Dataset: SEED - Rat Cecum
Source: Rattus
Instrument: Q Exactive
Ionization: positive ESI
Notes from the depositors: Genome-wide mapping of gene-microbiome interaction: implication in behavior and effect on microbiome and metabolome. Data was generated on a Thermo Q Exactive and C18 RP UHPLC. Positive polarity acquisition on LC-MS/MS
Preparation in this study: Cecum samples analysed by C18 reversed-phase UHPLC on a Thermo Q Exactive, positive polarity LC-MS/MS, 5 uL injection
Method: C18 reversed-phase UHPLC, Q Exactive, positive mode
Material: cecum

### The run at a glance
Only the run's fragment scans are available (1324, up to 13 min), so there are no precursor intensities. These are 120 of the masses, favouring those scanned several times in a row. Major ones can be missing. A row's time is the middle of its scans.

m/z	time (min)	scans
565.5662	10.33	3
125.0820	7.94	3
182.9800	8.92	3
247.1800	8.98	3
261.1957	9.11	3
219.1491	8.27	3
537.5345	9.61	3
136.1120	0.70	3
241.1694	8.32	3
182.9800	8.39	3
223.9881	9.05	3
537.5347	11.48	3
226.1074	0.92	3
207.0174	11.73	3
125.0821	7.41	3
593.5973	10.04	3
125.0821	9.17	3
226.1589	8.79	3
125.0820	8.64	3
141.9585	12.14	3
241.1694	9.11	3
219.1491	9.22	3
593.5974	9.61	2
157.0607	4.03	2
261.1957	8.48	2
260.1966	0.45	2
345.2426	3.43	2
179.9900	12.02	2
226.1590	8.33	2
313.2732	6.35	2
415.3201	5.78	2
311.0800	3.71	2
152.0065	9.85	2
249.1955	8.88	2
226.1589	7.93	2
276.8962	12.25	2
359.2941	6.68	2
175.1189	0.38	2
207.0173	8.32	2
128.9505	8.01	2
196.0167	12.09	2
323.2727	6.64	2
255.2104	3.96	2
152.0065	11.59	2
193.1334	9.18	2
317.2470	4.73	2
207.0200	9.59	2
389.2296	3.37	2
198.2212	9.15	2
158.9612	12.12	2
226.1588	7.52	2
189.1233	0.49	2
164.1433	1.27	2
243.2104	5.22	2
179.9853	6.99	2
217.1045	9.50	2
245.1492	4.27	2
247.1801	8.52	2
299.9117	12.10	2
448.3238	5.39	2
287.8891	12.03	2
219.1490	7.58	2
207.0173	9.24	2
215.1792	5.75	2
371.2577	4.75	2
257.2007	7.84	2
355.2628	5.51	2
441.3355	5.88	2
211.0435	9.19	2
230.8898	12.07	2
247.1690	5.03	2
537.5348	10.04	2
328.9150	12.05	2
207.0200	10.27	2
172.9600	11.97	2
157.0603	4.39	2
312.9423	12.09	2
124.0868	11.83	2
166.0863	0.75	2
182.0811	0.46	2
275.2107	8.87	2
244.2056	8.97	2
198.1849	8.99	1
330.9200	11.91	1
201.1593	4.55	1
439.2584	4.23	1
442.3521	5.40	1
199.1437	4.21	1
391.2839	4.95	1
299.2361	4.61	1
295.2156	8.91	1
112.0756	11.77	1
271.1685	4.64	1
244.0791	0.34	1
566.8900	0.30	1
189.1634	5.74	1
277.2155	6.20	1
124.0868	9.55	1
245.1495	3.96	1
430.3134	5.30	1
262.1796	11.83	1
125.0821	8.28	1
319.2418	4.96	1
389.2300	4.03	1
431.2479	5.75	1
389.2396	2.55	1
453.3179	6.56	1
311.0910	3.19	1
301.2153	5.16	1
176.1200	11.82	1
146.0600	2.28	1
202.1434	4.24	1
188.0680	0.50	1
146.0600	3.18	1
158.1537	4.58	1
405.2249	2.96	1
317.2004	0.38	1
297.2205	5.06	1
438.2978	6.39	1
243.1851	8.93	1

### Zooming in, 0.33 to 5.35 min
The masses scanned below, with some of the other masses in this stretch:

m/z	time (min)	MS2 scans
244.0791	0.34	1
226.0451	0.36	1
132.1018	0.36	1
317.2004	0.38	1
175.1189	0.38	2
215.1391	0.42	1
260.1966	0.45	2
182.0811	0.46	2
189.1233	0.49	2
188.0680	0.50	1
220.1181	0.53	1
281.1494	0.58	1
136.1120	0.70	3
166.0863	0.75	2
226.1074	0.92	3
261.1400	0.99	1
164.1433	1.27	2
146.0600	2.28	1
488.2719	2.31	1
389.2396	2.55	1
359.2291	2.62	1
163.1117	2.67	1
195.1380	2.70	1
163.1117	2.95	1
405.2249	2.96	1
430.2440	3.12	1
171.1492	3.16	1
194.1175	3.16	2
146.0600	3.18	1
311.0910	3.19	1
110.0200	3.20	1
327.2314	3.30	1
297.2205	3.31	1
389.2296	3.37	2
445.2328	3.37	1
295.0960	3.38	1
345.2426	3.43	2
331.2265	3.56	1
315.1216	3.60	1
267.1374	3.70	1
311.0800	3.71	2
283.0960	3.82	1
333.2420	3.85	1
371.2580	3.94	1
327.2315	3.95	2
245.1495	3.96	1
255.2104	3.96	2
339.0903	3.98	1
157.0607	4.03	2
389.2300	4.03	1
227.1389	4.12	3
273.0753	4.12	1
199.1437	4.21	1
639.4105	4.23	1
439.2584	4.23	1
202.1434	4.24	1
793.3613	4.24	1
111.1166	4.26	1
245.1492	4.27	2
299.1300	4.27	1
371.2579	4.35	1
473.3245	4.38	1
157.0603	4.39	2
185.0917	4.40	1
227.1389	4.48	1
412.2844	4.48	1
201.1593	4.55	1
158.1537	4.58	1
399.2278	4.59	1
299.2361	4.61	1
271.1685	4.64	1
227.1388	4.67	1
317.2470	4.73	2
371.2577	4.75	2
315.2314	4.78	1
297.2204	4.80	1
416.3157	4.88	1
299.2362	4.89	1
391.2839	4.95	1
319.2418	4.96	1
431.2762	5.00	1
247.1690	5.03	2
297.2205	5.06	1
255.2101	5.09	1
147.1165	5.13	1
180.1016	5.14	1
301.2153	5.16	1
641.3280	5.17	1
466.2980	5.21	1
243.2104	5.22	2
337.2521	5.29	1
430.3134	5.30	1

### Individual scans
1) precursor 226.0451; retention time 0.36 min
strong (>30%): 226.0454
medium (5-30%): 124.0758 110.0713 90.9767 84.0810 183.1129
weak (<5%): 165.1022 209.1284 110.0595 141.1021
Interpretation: No confident formula. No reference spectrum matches.

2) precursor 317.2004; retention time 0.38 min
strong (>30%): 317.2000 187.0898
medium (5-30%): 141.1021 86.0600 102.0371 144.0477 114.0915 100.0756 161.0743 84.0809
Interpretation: By mass alone: 141.1021 C7H13N2O+, 114.0915 C6H12NO+, 100.0756 C5H10NO+, 86.0600 C4H8NO+, 84.0809 C5H10N+. Ranked ion formulas (unconfirmed): C14H29N4O2S+ 0.41. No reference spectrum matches.

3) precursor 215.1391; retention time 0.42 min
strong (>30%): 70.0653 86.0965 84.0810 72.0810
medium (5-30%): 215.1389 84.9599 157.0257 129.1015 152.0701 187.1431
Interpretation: C10H19N2O3+; most likely C10H18N2O3 as [M+H]+. No structure assigned. This scan alone may not settle the call.
Candidates for C10H18N2O3 [M+H]+, with the chance of each: H-Pro-Val-OH, CC(C)C(NC(=O)C1CCCN1)C(=O)O: 0.45; not listed: 0.55
Fragment ions: 70.0653 C4H8N+; 72.0810 C4H10N+; 84.0810 C5H10N+; 86.0965 C5H12N+; 129.1015 C6H13N2O+ loss of C4H6O2; 152.0701 C8H10NO2+; 187.1431 C9H19N2O2+ loss of CO; 215.1389 C10H19N2O3+ (precursor)

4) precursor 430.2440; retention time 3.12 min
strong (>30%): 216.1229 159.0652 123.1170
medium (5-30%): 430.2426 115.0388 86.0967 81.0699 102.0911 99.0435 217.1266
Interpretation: [M+H]+ of C21H35NO8, probably COC(=O)CCC(=O)OCCN1C(C)(C)CC(OC(=O)CCC(=O)OC)CC1(C)C.
Candidates for C21H35NO8 [M+H]+, with the chance of each: COC(=O)CCC(=O)OCCN1C(C)(C)CC(OC(=O)CCC(=O)OC)CC1(C)C: 0.78; not listed: 0.22
Fragment ions: 81.0699 C6H9+; 86.0967 C5H12N+; 99.0435 C5H7O2+; 102.0911 C5H12NO+; 115.0388 C5H7O3+ (*C(=O)CCC(=O)OC); 123.1170 C9H15+; 159.0652 C7H11O4+ (*CCOC(=O)CCC(=O)OC); 216.1229 C10H18NO4+; 430.2426 C21H36NO8+ (precursor)

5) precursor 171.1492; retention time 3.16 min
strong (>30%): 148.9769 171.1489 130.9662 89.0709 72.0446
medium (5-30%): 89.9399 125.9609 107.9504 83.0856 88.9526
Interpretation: Ion formula probably C9H19N2O+. Some main peaks are unassigned, so the spectrum may be mixed.

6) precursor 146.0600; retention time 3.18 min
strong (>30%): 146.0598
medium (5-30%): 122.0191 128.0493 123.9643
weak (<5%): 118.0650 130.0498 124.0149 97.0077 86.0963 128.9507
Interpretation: Ion formula C9H8NO+; adduct and structure open.

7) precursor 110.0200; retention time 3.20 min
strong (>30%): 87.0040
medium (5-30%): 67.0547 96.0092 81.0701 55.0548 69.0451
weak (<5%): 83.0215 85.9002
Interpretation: Reads as inorganic or metal-containing ion. This scan alone may not settle the call.

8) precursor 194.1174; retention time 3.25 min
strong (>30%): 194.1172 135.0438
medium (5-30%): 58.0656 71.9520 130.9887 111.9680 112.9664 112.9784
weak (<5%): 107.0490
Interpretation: C11H16NO2+; most likely C11H16NO2 as [M]+. No structure assigned.
Candidates for C11H16NO2 [M]+, with the chance of each: (4-carboxyphenyl)methyl-trimethylazanium, C[N+](C)(C)Cc1ccc(C(=O)O)cc1: 0.48; (3-carboxyphenyl)methyl-trimethylazanium, C[N+](C)(C)Cc1cccc(C(=O)O)c1: 0.03; not listed: 0.49
Fragment ions: 58.0656 C3H8N+; 107.0490 C7H7O+ loss of C4H9NO; 135.0438 C8H7O2+ loss of C3H9N; 194.1172 C11H16NO2+ (precursor)

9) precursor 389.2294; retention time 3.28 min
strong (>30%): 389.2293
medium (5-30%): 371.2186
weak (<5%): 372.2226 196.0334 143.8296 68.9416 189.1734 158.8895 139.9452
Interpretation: [M+Na]+ of C21H34O5; best candidate, uncertain: Arbaprostil, CCCCCC(C)(O)C=CC1C(O)CC(=O)C1CC=CCCCC(=O)O. This scan alone may not settle the call.
Candidates for C21H34O5 [M+Na]+, with the chance of each: Arbaprostil, CCCCCC(C)(O)C=CC1C(O)CC(=O)C1CC=CCCCC(=O)O: 0.53; 15(R)-15-methyl Prostaglandin D2, CCCCCC(C)(O)C=CC1C(=O)CC(O)C1CC=CCCCC(=O)O: 0.07; CCCCC(C)C(O)C=CC1C(O)CC(=O)C1CC=CCCCC(=O)O: 0.06; not listed: 0.34
Fragment ions: 371.2186 C21H32NaO4+ loss of H2O; 389.2293 C21H34NaO5+ (precursor)

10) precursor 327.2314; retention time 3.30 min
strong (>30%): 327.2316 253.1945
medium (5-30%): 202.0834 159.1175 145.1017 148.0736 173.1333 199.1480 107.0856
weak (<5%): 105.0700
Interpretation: Tentatively Testosterone propionate, CCC(=O)OC1CCC2C3CCC4=CC(=O)CCC4(C)C3CCC12C or a related isomer (C22H32O3, [M+H-H2O]+).
Candidates for C22H32O3 [M+H-H2O]+, with the chance of each: Testosterone propionate, CCC(=O)OC1CCC2C3CCC4=CC(=O)CCC4(C)C3CCC12C: 0.45; not listed: 0.55
Fragment ions: 105.0700 C8H9+; 107.0856 C8H11+; 145.1017 C11H13+; 159.1175 C12H15+; 173.1333 C13H17+; 199.1480 C15H19+; 253.1945 C19H25+ loss of C3H6O2; 327.2316 C22H31O2+ (precursor)

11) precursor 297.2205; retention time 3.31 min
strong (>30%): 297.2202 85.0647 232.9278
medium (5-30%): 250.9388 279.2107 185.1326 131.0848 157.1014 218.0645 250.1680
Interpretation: Ion formula C21H29O+; adduct and structure open. This scan alone may not settle the call.

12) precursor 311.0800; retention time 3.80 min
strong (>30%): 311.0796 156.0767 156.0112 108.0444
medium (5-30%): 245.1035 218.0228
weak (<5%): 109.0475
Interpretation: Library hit: Sulfadimethoxine; C12H14N4O4S; [M+H]+; COc1cc(NS(=O)(=O)c2ccc(N)cc2)nc(OC)n1. Regioisomers cannot be ruled out by MS2.
Fragment ions: 108.0444 C6H6NO+; 156.0112 C6H6NO2S+ (*S(=O)(=O)c1ccc(N)cc1); 156.0767 C6H10N3O2+ (*Nc1cc(OC)nc(OC)n1); 218.0228 C6H8N3O4S+ (*S(=O)(=O)Nc1cc(OC)nc(OC)n1); 245.1035 C12H13N4O2+ loss of H2O2S; 311.0796 C12H15N4O4S+ (precursor)

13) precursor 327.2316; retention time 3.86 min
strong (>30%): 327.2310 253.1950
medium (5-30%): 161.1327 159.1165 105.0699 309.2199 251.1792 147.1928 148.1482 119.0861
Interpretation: Ion formula C22H31O2+; adduct and structure open. Class: Steroids and steroid derivatives.
Fragment ions: 105.0699 C8H9+; 119.0861 C9H11+; 159.1165 C12H15+; 161.1327 C12H17+; 251.1792 C19H23+ loss of C3H8O2; 253.1950 C19H25+ loss of C3H6O2; 309.2199 C22H29O+ loss of H2O; 327.2310 C22H31O2+ (precursor)

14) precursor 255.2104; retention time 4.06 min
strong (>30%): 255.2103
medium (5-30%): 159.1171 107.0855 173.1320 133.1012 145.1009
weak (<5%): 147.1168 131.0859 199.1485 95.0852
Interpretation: Ion formula C19H27+; adduct and structure open.
Fragment ions: 95.0852 C7H11+; 107.0855 C8H11+; 131.0859 C10H11+; 133.1012 C10H13+; 145.1009 C11H13+; 147.1168 C11H15+; 159.1171 C12H15+ loss of C7H12; 173.1320 C13H17+ loss of C6H10; 199.1485 C15H19+ loss of C4H8; 255.2103 C19H27+ (precursor)

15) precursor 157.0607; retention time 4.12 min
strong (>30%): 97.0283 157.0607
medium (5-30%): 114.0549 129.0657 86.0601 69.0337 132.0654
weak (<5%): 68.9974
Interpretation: Ion formula C6H9N2O3+; adduct and structure open. May be an in-source fragment.
Fragment ions: 68.9974 C3HO2+ loss of C3H8N2O; 69.0337 C4H5O+ loss of C2H4N2O2; 86.0601 C4H8NO+ loss of C2HNO2; 97.0283 C5H5O2+ loss of CH4N2O; 114.0549 C5H8NO2+ loss of HNCO; 129.0657 C5H9N2O2+ loss of CO; 157.0607 C6H9N2O3+ (precursor)

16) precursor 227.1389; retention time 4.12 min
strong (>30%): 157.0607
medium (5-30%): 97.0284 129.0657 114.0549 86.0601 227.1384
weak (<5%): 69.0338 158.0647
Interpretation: C11H19N2O3+; most likely C11H18N2O3 as [M+H]+. No structure assigned.
Fragment ions: 69.0338 C4H5O+; 86.0601 C4H8NO+; 97.0284 C5H5O2+; 114.0549 C5H8NO2+; 129.0657 C5H9N2O2+ loss of C6H10O; 157.0607 C6H9N2O3+ loss of C5H10; 227.1384 C11H19N2O3+ (precursor)

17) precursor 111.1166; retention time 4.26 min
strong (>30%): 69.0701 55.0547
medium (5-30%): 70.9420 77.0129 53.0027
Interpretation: Ion formula C8H15+; adduct and structure open.
Fragment ions: 55.0547 C4H7+ loss of C4H8; 69.0701 C5H9+ loss of C3H6

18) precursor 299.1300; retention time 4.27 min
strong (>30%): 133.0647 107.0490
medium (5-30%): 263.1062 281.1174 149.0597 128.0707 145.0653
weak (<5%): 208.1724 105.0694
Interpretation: C18H19O4+; most likely C18H18O4 as [M+H]+. No structure assigned.
Fragment ions: 105.0694 C8H9+; 107.0490 C7H7O+; 133.0647 C9H9O+; 145.0653 C10H9O+; 149.0597 C9H9O2+; 263.1062 C18H15O2+ loss of 2 H2O; 281.1174 C18H17O3+ loss of H2O

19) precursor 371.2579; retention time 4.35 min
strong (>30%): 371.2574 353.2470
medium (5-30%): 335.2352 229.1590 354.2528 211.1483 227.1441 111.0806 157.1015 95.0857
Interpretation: C24H35O3+; most likely C24H38O5 as [M+H-2H2O]+. No structure assigned. Class: Steroids and steroid derivatives.
Candidates for C24H38O5 [M+H-2H2O]+, with the chance of each: CC(CCC(=O)O)C1CCC2C3C(=CC(O)C12C)C1(C)CCC(O)CC1CC3O: 0.12; CC(CCC(=O)O)C1CCC2C3C(=O)C(O)C4CC(O)CCC4(C)C3CCC12C: 0.10; CC(CCC(=O)O)C1CCC2C3C(O)C=C4CC(O)CCC4(C)C3C(O)CC12C: 0.03; not listed: 0.75
Fragment ions: 95.0857 C7H11+; 111.0806 C7H11O+; 157.1015 C12H13+; 211.1483 C16H19+; 229.1590 C16H21O+; 353.2470 C24H33O2+ loss of H2O; 371.2574 C24H35O3+ (precursor)

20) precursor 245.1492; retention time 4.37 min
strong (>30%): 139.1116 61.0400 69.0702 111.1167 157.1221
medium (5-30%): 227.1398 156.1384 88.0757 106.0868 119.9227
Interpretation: Ion formula C11H21N2O4+; adduct and structure open. Class: Carboxylic acids and derivatives.
Fragment ions: 69.0702 C5H9+; 88.0757 C4H10NO+; 106.0868 C4H12NO2+; 111.1167 C8H15+; 139.1116 C9H15O+; 156.1384 C9H18NO+ loss of C2H3NO3; 157.1221 C9H17O2+ loss of C2H4N2O2; 227.1398 C11H19N2O3+ loss of H2O

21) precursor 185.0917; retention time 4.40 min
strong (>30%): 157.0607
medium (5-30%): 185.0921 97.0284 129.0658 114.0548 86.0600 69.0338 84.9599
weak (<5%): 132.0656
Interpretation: Ion formula C8H13N2O3+; adduct and structure open.
Fragment ions: 69.0338 C4H5O+; 86.0600 C4H8NO+ loss of C4H5NO2; 97.0284 C5H5O2+ loss of C3H8N2O; 114.0548 C5H8NO2+ loss of C3H5NO; 129.0658 C5H9N2O2+ loss of C3H4O; 132.0656 C5H10NO3+ loss of C3H3N; 157.0607 C6H9N2O3+ loss of C2H4; 185.0921 C8H13N2O3+ (precursor)

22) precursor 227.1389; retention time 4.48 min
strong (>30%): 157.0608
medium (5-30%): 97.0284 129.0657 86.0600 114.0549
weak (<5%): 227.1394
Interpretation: C11H19N2O3+; most likely C11H18N2O3 as [M+H]+. No structure assigned.
Fragment ions: 86.0600 C4H8NO+; 97.0284 C5H5O2+; 114.0549 C5H8NO2+; 129.0657 C5H9N2O2+ loss of C6H10O; 157.0608 C6H9N2O3+ loss of C5H10; 227.1394 C11H19N2O3+ (precursor)

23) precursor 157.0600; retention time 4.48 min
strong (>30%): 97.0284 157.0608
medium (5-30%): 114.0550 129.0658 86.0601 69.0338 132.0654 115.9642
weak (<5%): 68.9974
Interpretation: Ion formula C6H9N2O3+; adduct and structure open. Class: Diazines. May be an in-source fragment.
Fragment ions: 68.9974 C3HO2+ loss of C3H8N2O; 69.0338 C4H5O+ loss of C2H4N2O2; 86.0601 C4H8NO+ loss of C2HNO2; 97.0284 C5H5O2+ loss of CH4N2O; 114.0550 C5H8NO2+ loss of HNCO; 129.0658 C5H9N2O2+ loss of CO; 157.0608 C6H9N2O3+ (precursor)

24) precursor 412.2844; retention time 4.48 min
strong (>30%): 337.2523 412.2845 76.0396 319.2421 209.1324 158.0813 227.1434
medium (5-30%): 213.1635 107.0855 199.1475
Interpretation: Ion formula C26H38NO3+; adduct and structure open.
Fragment ions: 76.0396 C2H6NO2+; 107.0855 C8H11+; 158.0813 C7H12NO3+; 199.1475 C15H19+; 209.1324 C16H17+; 213.1635 C16H21+; 227.1434 C16H19O+; 319.2421 C24H31+ loss of C2H7NO3; 337.2523 C24H33O+ loss of C2H5NO2; 412.2845 C26H38NO3+ (precursor)

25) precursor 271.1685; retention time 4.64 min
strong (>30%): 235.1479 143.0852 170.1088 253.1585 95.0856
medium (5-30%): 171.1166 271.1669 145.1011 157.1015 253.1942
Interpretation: Ion formula C18H23O2+; adduct and structure open.
Fragment ions: 95.0856 C7H11+; 143.0852 C11H11+; 145.1011 C11H13+; 157.1015 C12H13+; 170.1088 C13H14+•; 171.1166 C13H15+; 235.1479 C18H19+ loss of 2 H2O; 253.1585 C18H21O+ loss of H2O; 271.1669 C18H23O2+ (precursor)

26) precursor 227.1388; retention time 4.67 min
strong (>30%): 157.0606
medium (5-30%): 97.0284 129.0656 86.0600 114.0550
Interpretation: C11H19N2O3+; most likely C11H18N2O3 as [M+H]+. No structure assigned.
Fragment ions: 86.0600 C4H8NO+; 97.0284 C5H5O2+; 114.0550 C5H8NO2+; 129.0656 C5H9N2O2+ loss of C6H10O; 157.0606 C6H9N2O3+ loss of C5H10

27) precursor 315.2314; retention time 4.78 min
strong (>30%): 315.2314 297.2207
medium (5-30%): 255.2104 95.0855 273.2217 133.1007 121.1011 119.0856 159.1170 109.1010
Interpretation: Ion formula C21H31O2+; adduct and structure open.
Candidates, with the chance of each: 5beta-pregn-11-ene-3,20-dione, CC(=O)C1CCC2C3CCC4CC(=O)CCC4(C)C3C=CC12C as [M+H]+: 0.37; 5beta-dihydrodeoxycorticosterone, CC12CCC(=O)CC1CCC1C2CCC2(C)C(C(=O)CO)CCC12 as [M+H-H2O]+: 0.04; not listed: 0.59
Fragment ions: 95.0855 C7H11+; 109.1010 C8H13+; 119.0856 C9H11+; 121.1011 C9H13+; 133.1007 C10H13+; 159.1170 C12H15+; 255.2104 C19H27+ loss of C2H4O2; 273.2217 C19H29O+ loss of C2H2O; 297.2207 C21H29O+ loss of H2O; 315.2314 C21H31O2+ (precursor)

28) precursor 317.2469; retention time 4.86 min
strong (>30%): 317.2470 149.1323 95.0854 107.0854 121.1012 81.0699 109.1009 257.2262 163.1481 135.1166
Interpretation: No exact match. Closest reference: Lithocholic acid, CC(CCC(=O)O)C1CCC2C3CCC4CC(O)CCC4(C)C3CCC12C ([M+H-H2O]+ 359.2945), shifted by -42.0470 (-C3H6). 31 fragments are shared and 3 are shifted. That gives C21H33O2+. Treat the relationship as a lead only.
Fragment ions: 81.0699 C6H9+; 95.0854 C7H11+; 107.0854 C8H11+; 109.1009 C8H13+; 121.1012 C9H13+; 135.1166 C10H15+; 149.1323 C11H17+; 163.1481 C12H19+; 317.2470 C21H33O2+ (precursor)

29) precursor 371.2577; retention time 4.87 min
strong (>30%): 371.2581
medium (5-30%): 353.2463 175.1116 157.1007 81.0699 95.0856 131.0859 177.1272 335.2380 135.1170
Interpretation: Ion formula C24H35O3+; adduct and structure open.
Candidates for C24H34O3 [M+H]+, with the chance of each: CC(CCC(=O)O)C1CCC2C3C(=O)C=C4C=CCCC4(C)C3CCC12C (in silico): 0.05; 3-Oxo-5beta-chola-7,9(11)-dien-24-oic Acid, CC(CCC(=O)O)C1CCC2C3=CCC4CC(=O)CCC4(C)C3=CCC21C: 0.05; not listed: 0.90
Fragment ions: 81.0699 C6H9+; 95.0856 C7H11+; 131.0859 C10H11+; 135.1170 C10H15+; 157.1007 C12H13+; 175.1116 C12H15O+; 177.1272 C12H17O+; 335.2380 C24H31O+ loss of 2 H2O; 353.2463 C24H33O2+ loss of H2O; 371.2581 C24H35O3+ (precursor)

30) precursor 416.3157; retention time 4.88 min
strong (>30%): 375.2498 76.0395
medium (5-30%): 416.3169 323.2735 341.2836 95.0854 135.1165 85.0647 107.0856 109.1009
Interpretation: Ion formula probably C26H42NO3+. Some main peaks are unassigned, so the spectrum may be mixed.

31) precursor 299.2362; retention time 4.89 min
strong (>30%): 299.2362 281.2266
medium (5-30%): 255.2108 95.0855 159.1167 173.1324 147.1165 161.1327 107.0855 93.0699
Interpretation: Ion formula C21H31O+; adduct and structure open.
Fragment ions: 93.0699 C7H9+; 95.0855 C7H11+; 107.0855 C8H11+; 147.1165 C11H15+; 159.1167 C12H15+; 161.1327 C12H17+; 173.1324 C13H17+; 255.2108 C19H27+ loss of C2H4O; 281.2266 C21H29+ loss of H2O; 299.2362 C21H31O+ (precursor)

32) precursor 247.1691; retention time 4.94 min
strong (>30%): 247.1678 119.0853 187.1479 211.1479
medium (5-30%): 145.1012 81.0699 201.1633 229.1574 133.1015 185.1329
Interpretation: Ion formula C16H23O2+; adduct and structure open.
Fragment ions: 81.0699 C6H9+; 119.0853 C9H11+; 133.1015 C10H13+; 145.1012 C11H13+; 185.1329 C14H17+ loss of C2H6O2; 187.1479 C14H19+ loss of C2H4O2; 201.1633 C15H21+ loss of CH2O2; 211.1479 C16H19+ loss of 2 H2O; 247.1678 C16H23O2+ (precursor)

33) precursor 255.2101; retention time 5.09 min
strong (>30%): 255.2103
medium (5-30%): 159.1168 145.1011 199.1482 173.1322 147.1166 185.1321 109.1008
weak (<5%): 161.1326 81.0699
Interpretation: Ion formula C19H27+; adduct and structure open.
Fragment ions: 81.0699 C6H9+; 109.1008 C8H13+; 145.1011 C11H13+; 147.1166 C11H15+; 159.1168 C12H15+ loss of C7H12; 161.1326 C12H17+ loss of C7H10; 173.1322 C13H17+ loss of C6H10; 185.1321 C14H17+ loss of C5H10; 199.1482 C15H19+ loss of C4H8; 255.2103 C19H27+ (precursor)

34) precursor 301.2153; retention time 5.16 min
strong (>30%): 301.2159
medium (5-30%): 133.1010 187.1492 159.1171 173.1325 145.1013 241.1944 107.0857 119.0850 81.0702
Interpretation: Ion formula C20H29O2+; adduct and structure open.
Fragment ions: 81.0702 C6H9+; 107.0857 C8H11+; 119.0850 C9H11+; 133.1010 C10H13+; 145.1013 C11H13+; 159.1171 C12H15+; 173.1325 C13H17+; 241.1944 C18H25+ loss of C2H4O2; 301.2159 C20H29O2+ (precursor)

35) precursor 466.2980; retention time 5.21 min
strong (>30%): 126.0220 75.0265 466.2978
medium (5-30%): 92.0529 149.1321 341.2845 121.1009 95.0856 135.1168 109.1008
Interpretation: Taurolithocholic acid, CC(CCC(=O)NCCS(=O)(=O)O)C1CCC2C3CCC4CC(O)CCC4(C)C3CCC12C or a close isomer (C26H45NO5S, [M+H-H2O]+).
Candidates for C26H45NO5S [M+H-H2O]+, with the chance of each: Taurolithocholic acid, CC(CCC(=O)NCCS(=O)(=O)O)C1CCC2C3CCC4CC(O)CCC4(C)C3CCC12C: 0.39; CC(CCC(=O)NCCS(=O)(=O)O)C1CCC2C3CCC4CC(O)CCC4(C)C3CC(C)C12: 0.03; not listed: 0.58
Fragment ions: 75.0265 C3H7S+; 92.0529 C3H10NS+; 95.0856 C7H11+; 109.1008 C8H13+; 121.1009 C9H13+; 126.0220 C2H8NO3S+; 135.1168 C10H15+; 149.1321 C11H17+; 341.2845 C24H37O+; 466.2978 C26H44NO4S+ (precursor)

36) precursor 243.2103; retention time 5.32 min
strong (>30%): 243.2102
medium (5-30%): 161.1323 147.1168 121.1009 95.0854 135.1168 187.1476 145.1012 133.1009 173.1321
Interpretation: Ion formula C18H27+; adduct and structure open.
Fragment ions: 95.0854 C7H11+; 121.1009 C9H13+; 133.1009 C10H13+; 135.1168 C10H15+; 145.1012 C11H13+ loss of C7H14; 147.1168 C11H15+ loss of C7H12; 161.1323 C12H17+ loss of C6H10; 173.1321 C13H17+ loss of C5H10; 187.1476 C14H19+ loss of C4H8; 243.2102 C18H27+ (precursor)

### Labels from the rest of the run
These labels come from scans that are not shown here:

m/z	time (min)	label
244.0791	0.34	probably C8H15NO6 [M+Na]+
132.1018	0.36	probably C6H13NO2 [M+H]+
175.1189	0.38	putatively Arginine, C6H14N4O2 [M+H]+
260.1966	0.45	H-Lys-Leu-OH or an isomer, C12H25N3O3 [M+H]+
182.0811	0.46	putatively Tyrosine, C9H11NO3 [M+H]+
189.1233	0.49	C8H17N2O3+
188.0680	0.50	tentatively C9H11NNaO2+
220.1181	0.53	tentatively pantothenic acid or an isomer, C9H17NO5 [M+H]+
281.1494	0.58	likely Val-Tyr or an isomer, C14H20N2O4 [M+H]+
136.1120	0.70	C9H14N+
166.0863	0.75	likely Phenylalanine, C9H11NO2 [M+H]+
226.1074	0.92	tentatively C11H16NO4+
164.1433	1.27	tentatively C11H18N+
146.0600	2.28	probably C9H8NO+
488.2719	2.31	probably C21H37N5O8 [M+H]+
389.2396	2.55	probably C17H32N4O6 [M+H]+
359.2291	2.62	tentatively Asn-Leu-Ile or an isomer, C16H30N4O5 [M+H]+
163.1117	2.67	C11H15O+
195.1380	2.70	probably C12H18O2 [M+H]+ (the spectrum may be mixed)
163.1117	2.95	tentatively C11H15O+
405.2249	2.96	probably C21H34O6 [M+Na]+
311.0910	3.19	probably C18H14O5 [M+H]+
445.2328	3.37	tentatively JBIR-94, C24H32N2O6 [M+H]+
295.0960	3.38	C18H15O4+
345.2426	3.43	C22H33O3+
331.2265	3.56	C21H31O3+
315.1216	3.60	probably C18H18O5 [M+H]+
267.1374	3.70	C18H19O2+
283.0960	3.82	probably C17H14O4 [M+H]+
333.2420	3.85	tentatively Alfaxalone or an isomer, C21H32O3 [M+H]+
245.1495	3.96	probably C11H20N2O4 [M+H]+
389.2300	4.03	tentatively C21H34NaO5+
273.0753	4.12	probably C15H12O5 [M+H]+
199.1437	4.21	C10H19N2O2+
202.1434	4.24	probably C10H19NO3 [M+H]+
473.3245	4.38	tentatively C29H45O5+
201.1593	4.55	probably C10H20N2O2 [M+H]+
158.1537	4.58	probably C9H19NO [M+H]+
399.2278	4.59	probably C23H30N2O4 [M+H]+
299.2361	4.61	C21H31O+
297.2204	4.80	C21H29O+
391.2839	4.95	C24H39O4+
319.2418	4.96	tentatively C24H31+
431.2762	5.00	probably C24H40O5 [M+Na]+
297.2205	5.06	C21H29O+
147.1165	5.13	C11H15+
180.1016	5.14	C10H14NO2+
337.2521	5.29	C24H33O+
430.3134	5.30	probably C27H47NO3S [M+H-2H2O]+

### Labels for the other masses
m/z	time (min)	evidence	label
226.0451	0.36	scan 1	unassigned
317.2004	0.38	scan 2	unassigned
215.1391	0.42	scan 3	probably C10H18N2O3 [M+H]+
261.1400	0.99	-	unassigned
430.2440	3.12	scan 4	likely COC(=O)CCC(=O)OCCN1C(C)(C)CC(OC(=O)CCC(=O)OC)CC1(C)C, C21H35NO8 [M+H]+, usually a lab contaminant
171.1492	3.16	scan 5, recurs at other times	tentatively C9H19N2O+ (the spectrum may be mixed) (perhaps background, or a peak's tail)
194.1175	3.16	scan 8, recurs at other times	probably C11H16NO2 [M]+ (perhaps background, or a peak's tail)
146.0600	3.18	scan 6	probably C9H8NO+
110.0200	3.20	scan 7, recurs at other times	probably an inorganic or metal-containing ion (perhaps background, or a peak's tail)
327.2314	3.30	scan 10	tentatively Testosterone propionate or an isomer, C22H32O3 [M+H-H2O]+
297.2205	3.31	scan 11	probably C21H29O+
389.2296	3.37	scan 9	tentatively Arbaprostil, C21H34O5 [M+Na]+
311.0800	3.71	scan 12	putatively Sulfadimethoxine, C12H14N4O4S [M+H]+, often an added standard
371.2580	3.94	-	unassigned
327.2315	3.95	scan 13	C22H31O2+
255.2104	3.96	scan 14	C19H27+
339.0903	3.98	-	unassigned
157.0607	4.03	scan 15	C6H9N2O3+
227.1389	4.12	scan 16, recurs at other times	probably C11H18N2O3 [M+H]+ (perhaps background, or a peak's tail)
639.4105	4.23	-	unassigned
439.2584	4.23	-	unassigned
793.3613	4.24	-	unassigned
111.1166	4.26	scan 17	C8H15+
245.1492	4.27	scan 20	C11H21N2O4+
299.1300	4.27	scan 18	probably C18H18O4 [M+H]+
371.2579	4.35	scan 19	probably C24H38O5 [M+H-2H2O]+
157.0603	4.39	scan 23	C6H9N2O3+
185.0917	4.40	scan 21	C8H13N2O3+
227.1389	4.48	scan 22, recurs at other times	probably C11H18N2O3 [M+H]+ (perhaps background, or a peak's tail)
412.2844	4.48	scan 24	C26H38NO3+
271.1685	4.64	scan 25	C18H23O2+
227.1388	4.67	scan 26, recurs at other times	probably C11H18N2O3 [M+H]+ (perhaps background, or a peak's tail)
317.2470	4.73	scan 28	C21H33O2+
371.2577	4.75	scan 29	C24H35O3+
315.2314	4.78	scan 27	C21H31O2+
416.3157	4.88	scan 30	tentatively C26H42NO3+ (the spectrum may be mixed)
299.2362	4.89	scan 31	C21H31O+
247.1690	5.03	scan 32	C16H23O2+
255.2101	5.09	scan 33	C19H27+
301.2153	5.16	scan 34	C20H29O2+
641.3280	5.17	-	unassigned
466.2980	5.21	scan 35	Taurolithocholic acid or an isomer, C26H45NO5S [M+H-H2O]+
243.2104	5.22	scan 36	C18H27+